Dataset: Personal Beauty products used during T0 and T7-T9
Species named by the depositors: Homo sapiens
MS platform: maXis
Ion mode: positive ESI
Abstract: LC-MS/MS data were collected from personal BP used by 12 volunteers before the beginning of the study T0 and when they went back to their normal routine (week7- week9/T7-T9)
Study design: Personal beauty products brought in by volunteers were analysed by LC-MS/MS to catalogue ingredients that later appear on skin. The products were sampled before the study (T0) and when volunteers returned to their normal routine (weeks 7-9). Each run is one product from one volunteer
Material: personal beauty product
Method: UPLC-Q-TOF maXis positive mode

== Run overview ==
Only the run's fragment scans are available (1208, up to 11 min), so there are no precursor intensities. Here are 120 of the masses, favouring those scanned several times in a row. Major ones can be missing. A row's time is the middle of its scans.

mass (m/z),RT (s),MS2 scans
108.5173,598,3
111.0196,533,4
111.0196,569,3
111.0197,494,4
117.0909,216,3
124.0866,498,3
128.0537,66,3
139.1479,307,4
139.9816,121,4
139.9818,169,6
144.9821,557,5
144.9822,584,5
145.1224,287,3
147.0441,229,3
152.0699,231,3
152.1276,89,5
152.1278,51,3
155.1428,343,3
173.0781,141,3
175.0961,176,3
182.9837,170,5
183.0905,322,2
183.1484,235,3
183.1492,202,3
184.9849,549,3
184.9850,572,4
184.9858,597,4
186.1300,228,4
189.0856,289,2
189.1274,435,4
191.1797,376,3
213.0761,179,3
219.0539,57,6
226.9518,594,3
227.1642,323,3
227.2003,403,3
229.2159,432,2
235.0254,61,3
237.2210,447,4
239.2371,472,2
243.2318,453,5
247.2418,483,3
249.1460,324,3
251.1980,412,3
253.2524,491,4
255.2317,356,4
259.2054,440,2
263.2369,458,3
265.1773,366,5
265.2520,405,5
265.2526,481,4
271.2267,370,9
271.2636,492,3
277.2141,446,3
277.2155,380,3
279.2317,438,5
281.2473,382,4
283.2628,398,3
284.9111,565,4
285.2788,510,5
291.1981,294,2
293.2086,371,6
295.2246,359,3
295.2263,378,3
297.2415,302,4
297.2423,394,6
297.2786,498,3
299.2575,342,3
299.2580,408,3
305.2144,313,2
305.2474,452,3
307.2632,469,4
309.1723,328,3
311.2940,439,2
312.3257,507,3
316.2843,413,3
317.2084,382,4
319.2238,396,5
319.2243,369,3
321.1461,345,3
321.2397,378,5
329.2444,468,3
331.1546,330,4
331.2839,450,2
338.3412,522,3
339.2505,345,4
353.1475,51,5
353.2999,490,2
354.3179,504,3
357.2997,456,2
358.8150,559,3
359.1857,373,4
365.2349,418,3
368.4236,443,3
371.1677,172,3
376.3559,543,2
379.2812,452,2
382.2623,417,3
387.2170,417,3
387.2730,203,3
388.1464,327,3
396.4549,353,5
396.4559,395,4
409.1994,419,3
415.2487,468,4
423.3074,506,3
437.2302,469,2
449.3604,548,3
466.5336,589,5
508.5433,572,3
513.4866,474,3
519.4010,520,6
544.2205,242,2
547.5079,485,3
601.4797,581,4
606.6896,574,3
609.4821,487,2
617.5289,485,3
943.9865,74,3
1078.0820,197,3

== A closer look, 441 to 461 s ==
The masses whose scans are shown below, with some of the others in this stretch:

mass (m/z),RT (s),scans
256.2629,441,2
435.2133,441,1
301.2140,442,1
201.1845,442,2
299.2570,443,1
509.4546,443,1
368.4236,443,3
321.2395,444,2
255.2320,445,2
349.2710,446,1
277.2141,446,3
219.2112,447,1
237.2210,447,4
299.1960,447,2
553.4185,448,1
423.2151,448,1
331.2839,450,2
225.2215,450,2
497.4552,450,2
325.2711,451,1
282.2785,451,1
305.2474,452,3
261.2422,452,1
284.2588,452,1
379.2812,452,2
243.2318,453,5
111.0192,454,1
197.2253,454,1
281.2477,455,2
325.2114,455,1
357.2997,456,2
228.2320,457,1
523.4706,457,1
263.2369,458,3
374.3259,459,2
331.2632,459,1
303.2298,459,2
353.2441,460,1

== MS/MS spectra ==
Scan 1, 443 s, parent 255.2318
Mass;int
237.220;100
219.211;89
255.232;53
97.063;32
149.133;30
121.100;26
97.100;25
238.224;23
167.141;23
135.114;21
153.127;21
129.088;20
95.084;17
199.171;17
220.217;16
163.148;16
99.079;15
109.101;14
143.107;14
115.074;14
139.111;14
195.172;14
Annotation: Ion formula C16H31O2+; adduct and structure open.
Fragment ions: 95.084 C7H11+; 97.063 C6H9O+; 109.101 C8H13+; 115.074 C6H11O2+; 121.100 C9H13+; 139.111 C9H15O+; 143.107 C8H15O2+; 153.127 C10H17O+; 199.171 C12H23O2+ (C4H8 lost); 219.211 C16H27+ (2 H2O lost); 237.220 C16H29O+ (H2O lost); 255.232 C16H31O2+ precursor

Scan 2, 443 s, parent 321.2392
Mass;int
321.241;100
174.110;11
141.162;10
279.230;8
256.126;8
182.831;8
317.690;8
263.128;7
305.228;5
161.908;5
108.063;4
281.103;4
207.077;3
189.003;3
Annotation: Tentative composition C18H34NaO3+. This ion alone may not settle the call.

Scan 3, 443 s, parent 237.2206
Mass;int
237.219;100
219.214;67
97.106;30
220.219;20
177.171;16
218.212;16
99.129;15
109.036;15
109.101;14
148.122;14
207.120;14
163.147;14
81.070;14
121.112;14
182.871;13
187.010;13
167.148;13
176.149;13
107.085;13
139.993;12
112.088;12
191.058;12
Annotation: Ion formula C16H29O+; adduct and structure open. Much of the strong signal is not assigned to this ion.

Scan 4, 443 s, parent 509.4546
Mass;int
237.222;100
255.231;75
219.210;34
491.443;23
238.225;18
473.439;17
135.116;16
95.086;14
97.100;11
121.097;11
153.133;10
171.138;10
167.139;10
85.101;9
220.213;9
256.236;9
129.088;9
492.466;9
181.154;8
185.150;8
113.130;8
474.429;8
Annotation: Ion formula C32H61O4+; adduct and structure open.
Fragment ions: 85.101 C6H13+; 95.086 C7H11+; 97.100 C7H13+; 135.116 C10H15+; 171.138 C10H19O2+; 219.210 C16H27+; 237.222 C16H29O+; 255.231 C16H31O2+; 473.439 C32H57O2+ (2 H2O lost); 491.443 C32H59O3+ (H2O lost)

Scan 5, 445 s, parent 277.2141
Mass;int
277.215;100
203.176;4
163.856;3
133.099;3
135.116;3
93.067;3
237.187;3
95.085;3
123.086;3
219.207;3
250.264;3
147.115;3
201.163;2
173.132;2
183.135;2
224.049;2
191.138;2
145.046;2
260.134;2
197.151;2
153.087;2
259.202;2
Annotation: Ion formula C18H29O2+; adduct and structure open. A better scan would help confirm this.

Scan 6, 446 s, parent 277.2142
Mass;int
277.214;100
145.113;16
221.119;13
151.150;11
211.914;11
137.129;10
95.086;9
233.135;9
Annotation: Tentative composition C18H29O2+. A better scan would help confirm this.

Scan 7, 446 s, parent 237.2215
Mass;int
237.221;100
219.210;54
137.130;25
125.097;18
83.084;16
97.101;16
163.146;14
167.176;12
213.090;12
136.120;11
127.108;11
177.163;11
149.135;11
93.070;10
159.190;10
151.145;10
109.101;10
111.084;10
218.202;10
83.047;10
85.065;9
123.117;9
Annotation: Ion formula C16H29O+; adduct and structure open.

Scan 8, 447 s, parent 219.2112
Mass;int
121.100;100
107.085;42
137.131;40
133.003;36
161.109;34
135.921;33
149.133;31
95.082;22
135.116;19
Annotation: Tentative formulas, best first: C16H27+ 0.63. Under C16H27+: assigned ions: 149.133 C11H17+, 137.131 C10H17+, 135.116 C10H15+, 121.100 C9H13+, 107.085 C8H11+.

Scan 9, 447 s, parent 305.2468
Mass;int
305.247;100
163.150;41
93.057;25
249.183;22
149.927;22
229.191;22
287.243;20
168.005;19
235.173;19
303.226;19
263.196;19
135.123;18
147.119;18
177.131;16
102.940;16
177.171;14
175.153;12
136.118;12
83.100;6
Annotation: Tentative composition C20H33O2+. A better scan would help confirm this. Much of the strong signal is not assigned to this ion.

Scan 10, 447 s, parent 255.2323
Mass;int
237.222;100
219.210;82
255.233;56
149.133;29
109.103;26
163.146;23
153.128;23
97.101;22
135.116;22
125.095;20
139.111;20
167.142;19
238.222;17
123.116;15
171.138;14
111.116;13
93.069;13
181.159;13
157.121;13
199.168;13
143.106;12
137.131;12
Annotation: Ion formula C16H31O2+; adduct and structure open.
Fragment ions: 93.069 C7H9+; 97.101 C7H13+; 111.116 C8H15+; 123.116 C9H15+; 125.095 C8H13O+; 135.116 C10H15+; 137.131 C10H17+; 139.111 C9H15O+; 143.106 C8H15O2+; 153.128 C10H17O+; 157.121 C9H17O2+ (C7H14 lost); 167.142 C11H19O+ (C5H12O lost); 171.138 C10H19O2+ (C6H12 lost); 181.159 C12H21O+ (C4H10O lost); 199.168 C12H23O2+ (C4H8 lost); 219.210 C16H27+ (2 H2O lost); 237.222 C16H29O+ (H2O lost); 255.233 C16H31O2+ precursor

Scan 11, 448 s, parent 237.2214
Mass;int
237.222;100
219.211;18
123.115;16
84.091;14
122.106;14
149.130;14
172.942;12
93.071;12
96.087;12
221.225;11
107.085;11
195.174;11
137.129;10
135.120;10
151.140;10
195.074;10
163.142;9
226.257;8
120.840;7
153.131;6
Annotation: C16H29O+; most likely C16H28O as [M+H]+. No structure assigned.

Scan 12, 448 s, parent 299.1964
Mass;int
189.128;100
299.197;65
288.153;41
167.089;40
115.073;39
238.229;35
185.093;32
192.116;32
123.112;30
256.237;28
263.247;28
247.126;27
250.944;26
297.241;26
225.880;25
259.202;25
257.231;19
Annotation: Tentative composition C18H28NaO2+. This ion alone may not settle the call. Much of the strong signal is not assigned to this ion.

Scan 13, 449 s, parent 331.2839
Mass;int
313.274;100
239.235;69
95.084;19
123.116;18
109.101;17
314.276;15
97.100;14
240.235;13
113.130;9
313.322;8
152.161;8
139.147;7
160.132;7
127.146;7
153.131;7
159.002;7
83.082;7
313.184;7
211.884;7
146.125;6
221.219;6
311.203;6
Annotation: C19H39O4+; most likely C19H38O4 as [M+H]+. No structure assigned.
Fragment ions: 109.101 C8H13+; 123.116 C9H15+; 139.147 C10H19+; 239.235 C16H31O+ (C3H8O3 lost); 313.274 C19H37O3+ (H2O lost)

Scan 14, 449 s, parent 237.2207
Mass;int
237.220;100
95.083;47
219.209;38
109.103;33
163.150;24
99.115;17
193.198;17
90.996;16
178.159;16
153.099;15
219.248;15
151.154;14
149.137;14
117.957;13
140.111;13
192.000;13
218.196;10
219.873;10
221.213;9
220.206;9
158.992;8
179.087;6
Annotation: C16H29O+; most likely C16H28O as [M+H]+. No structure assigned.

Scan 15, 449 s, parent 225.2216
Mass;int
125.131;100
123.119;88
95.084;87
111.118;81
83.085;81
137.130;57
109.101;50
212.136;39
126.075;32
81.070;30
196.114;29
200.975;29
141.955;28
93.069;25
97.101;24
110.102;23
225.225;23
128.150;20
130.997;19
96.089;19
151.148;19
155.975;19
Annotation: C15H29O+; most likely C15H28O as [M+H]+. No structure assigned. Much of the strong signal is not assigned to this ion.

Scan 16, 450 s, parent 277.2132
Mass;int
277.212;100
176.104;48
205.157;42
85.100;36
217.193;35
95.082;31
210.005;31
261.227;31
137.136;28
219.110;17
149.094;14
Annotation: Ion formula C16H30NaO2+; adduct and structure open. This ion alone may not settle the call.
Fragment ions: 85.100 C6H13+; 149.094 C8H14NaO+; 277.212 C16H30NaO2+ precursor

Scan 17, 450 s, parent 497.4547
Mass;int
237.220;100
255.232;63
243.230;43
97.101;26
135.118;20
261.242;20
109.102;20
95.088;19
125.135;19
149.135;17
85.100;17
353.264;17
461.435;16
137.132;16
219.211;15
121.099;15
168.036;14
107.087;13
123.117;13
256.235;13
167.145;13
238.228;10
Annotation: Ion formula C31H61O4+; adduct and structure open. Class: Fatty Acyls.
Fragment ions: 85.100 C6H13+; 97.101 C7H13+; 109.102 C8H13+; 123.117 C9H15+; 135.118 C10H15+; 137.132 C10H17+; 219.211 C16H27+; 237.220 C16H29O+; 243.230 C15H31O2+; 255.232 C16H31O2+; 261.242 C15H33O3+; 461.435 C31H57O2+ (2 H2O lost)

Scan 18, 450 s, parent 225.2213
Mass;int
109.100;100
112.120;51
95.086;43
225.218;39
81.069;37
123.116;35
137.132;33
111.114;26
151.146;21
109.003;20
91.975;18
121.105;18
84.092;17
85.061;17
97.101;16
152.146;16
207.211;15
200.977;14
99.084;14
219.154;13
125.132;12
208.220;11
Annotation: C15H29O+; most likely C15H28O as [M+H]+. No structure assigned.
Fragment ions: 81.069 C6H9+; 95.086 C7H11+; 97.101 C7H13+; 109.100 C8H13+; 123.116 C9H15+; 125.132 C9H17+; 137.132 C10H17+ (C5H12O lost); 207.211 C15H27+ (H2O lost)

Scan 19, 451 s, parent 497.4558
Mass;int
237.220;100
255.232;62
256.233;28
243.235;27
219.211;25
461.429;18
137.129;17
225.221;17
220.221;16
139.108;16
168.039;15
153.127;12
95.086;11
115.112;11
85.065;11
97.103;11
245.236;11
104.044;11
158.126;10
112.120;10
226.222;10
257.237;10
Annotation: Tentative composition C31H61O4+.
Fragment ions: 85.065 C5H9O+; 95.086 C7H11+; 115.112 C7H15O+; 153.127 C10H17O+; 219.211 C16H27+; 225.221 C15H29O+; 237.220 C16H29O+; 255.232 C16H31O2+

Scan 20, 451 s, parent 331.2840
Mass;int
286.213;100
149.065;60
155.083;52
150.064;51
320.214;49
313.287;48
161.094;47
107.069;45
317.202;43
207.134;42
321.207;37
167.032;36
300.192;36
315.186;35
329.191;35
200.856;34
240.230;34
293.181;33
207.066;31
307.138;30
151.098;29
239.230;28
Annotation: Ion formula C19H39O4+; adduct and structure open. A better scan would help confirm this. Much of the strong signal is not assigned to this ion.

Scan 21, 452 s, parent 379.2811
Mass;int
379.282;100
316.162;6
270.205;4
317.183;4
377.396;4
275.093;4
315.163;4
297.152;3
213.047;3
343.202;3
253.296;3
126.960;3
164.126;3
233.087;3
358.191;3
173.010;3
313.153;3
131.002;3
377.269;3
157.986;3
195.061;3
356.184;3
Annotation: Tentative composition C21H40NaO4+. This ion alone may not settle the call.

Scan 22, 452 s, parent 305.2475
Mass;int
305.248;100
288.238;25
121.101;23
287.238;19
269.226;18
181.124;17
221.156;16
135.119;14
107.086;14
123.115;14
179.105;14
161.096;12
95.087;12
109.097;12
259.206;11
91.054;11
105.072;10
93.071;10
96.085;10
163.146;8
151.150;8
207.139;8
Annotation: Ion formula C20H33O2+; adduct and structure open.
Fragment ions: 91.054 C7H7+; 93.071 C7H9+; 95.087 C7H11+; 107.086 C8H11+; 121.101 C9H13+; 161.096 C11H13O+; 179.105 C11H15O2+; 207.139 C13H19O2+ (C7H14 lost); 259.206 C18H27O+ (C2H6O lost); 269.226 C20H29+ (2 H2O lost); 287.238 C20H31O+ (H2O lost); 305.248 C20H33O2+ precursor

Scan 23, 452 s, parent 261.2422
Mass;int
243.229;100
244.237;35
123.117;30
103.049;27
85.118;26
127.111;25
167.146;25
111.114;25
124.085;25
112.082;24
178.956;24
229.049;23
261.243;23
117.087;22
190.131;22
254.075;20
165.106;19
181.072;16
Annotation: Tentative composition C15H33O3+. This ion alone may not settle the call. Much of the strong signal is not assigned to this ion.

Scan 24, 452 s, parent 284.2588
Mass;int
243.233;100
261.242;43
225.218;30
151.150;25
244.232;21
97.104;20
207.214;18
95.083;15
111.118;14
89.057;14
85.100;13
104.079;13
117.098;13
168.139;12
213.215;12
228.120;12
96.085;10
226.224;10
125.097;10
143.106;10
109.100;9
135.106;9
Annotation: Tentative composition C17H34NO2+. Much of the strong signal is not assigned to this ion.

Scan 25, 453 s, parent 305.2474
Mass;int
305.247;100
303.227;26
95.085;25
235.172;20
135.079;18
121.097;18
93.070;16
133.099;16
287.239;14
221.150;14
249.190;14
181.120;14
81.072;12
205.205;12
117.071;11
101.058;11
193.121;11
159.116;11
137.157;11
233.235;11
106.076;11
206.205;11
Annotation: Tentative composition C20H33O2+. Much of the strong signal is not assigned to this ion.

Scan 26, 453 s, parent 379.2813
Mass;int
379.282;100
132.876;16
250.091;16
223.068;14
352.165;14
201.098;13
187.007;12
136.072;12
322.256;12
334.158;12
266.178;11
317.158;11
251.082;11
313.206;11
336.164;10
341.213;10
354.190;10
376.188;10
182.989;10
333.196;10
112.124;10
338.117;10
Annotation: Tentative composition C21H40NaO4+. This ion alone may not settle the call. Much of the strong signal is not assigned to this ion.

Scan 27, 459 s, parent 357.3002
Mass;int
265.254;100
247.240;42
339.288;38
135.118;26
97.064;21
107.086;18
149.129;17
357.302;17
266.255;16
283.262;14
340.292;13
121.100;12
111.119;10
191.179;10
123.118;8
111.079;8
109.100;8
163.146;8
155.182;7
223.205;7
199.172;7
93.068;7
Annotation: Level 3: C21H40O4 | [M+H]+ | MG 18:1 or isomer.
Fragment ions: 93.068 C7H9+; 97.064 C6H9O+; 107.086 C8H11+; 109.100 C8H13+; 111.079 C7H11O+; 121.100 C9H13+; 123.118 C9H15+; 135.118 C10H15+; 191.179 C14H23+; 247.240 C18H31+; 265.254 C18H33O+ (C3H8O3 lost); 283.262 C18H35O2+ (C3H6O2 lost); 339.288 C21H39O3+ (H2O lost); 357.302 C21H41O4+ precursor

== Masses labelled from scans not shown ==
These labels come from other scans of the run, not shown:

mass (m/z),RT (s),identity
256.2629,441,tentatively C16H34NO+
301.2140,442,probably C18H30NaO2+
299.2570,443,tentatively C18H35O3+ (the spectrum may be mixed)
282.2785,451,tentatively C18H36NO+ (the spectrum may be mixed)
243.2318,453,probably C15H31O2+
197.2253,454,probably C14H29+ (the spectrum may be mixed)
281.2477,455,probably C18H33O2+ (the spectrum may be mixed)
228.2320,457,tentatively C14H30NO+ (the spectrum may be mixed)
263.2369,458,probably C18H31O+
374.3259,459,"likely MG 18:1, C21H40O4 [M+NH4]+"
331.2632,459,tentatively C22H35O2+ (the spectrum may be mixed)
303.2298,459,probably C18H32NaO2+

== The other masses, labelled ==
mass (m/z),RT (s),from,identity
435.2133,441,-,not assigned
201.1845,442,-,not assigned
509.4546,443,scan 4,C32H61O4+
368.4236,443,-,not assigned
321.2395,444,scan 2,tentatively C18H34NaO3+
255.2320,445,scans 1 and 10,C16H31O2+
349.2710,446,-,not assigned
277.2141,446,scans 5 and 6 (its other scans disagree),probably C18H29O2+
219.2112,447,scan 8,not assigned
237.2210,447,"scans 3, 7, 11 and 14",probably C16H28O [M+H]+
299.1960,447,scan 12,tentatively C18H28NaO2+ (the spectrum may be mixed)
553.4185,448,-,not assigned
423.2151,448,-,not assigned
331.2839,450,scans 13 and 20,probably C19H38O4 [M+H]+
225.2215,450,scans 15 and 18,probably C15H28O [M+H]+ (the spectrum may be mixed)
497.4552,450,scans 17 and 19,C31H61O4+
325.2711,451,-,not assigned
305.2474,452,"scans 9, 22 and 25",tentatively C20H33O2+ (the spectrum may be mixed)
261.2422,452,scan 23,tentatively C15H33O3+ (the spectrum may be mixed)
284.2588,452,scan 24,tentatively C17H34NO2+ (the spectrum may be mixed)
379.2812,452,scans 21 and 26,tentatively C21H40NaO4+
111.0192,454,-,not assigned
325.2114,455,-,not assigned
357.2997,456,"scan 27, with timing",probably [M+H]+ of the molecule that gives 374.3259 (likely MG 18:1)
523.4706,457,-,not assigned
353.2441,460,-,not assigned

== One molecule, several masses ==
- At 459 s, 2 masses probably come from one molecule, likely MG 18:1 (C21H40O4): 374.3259 [M+NH4]+ and 357.2997 [M+H]+.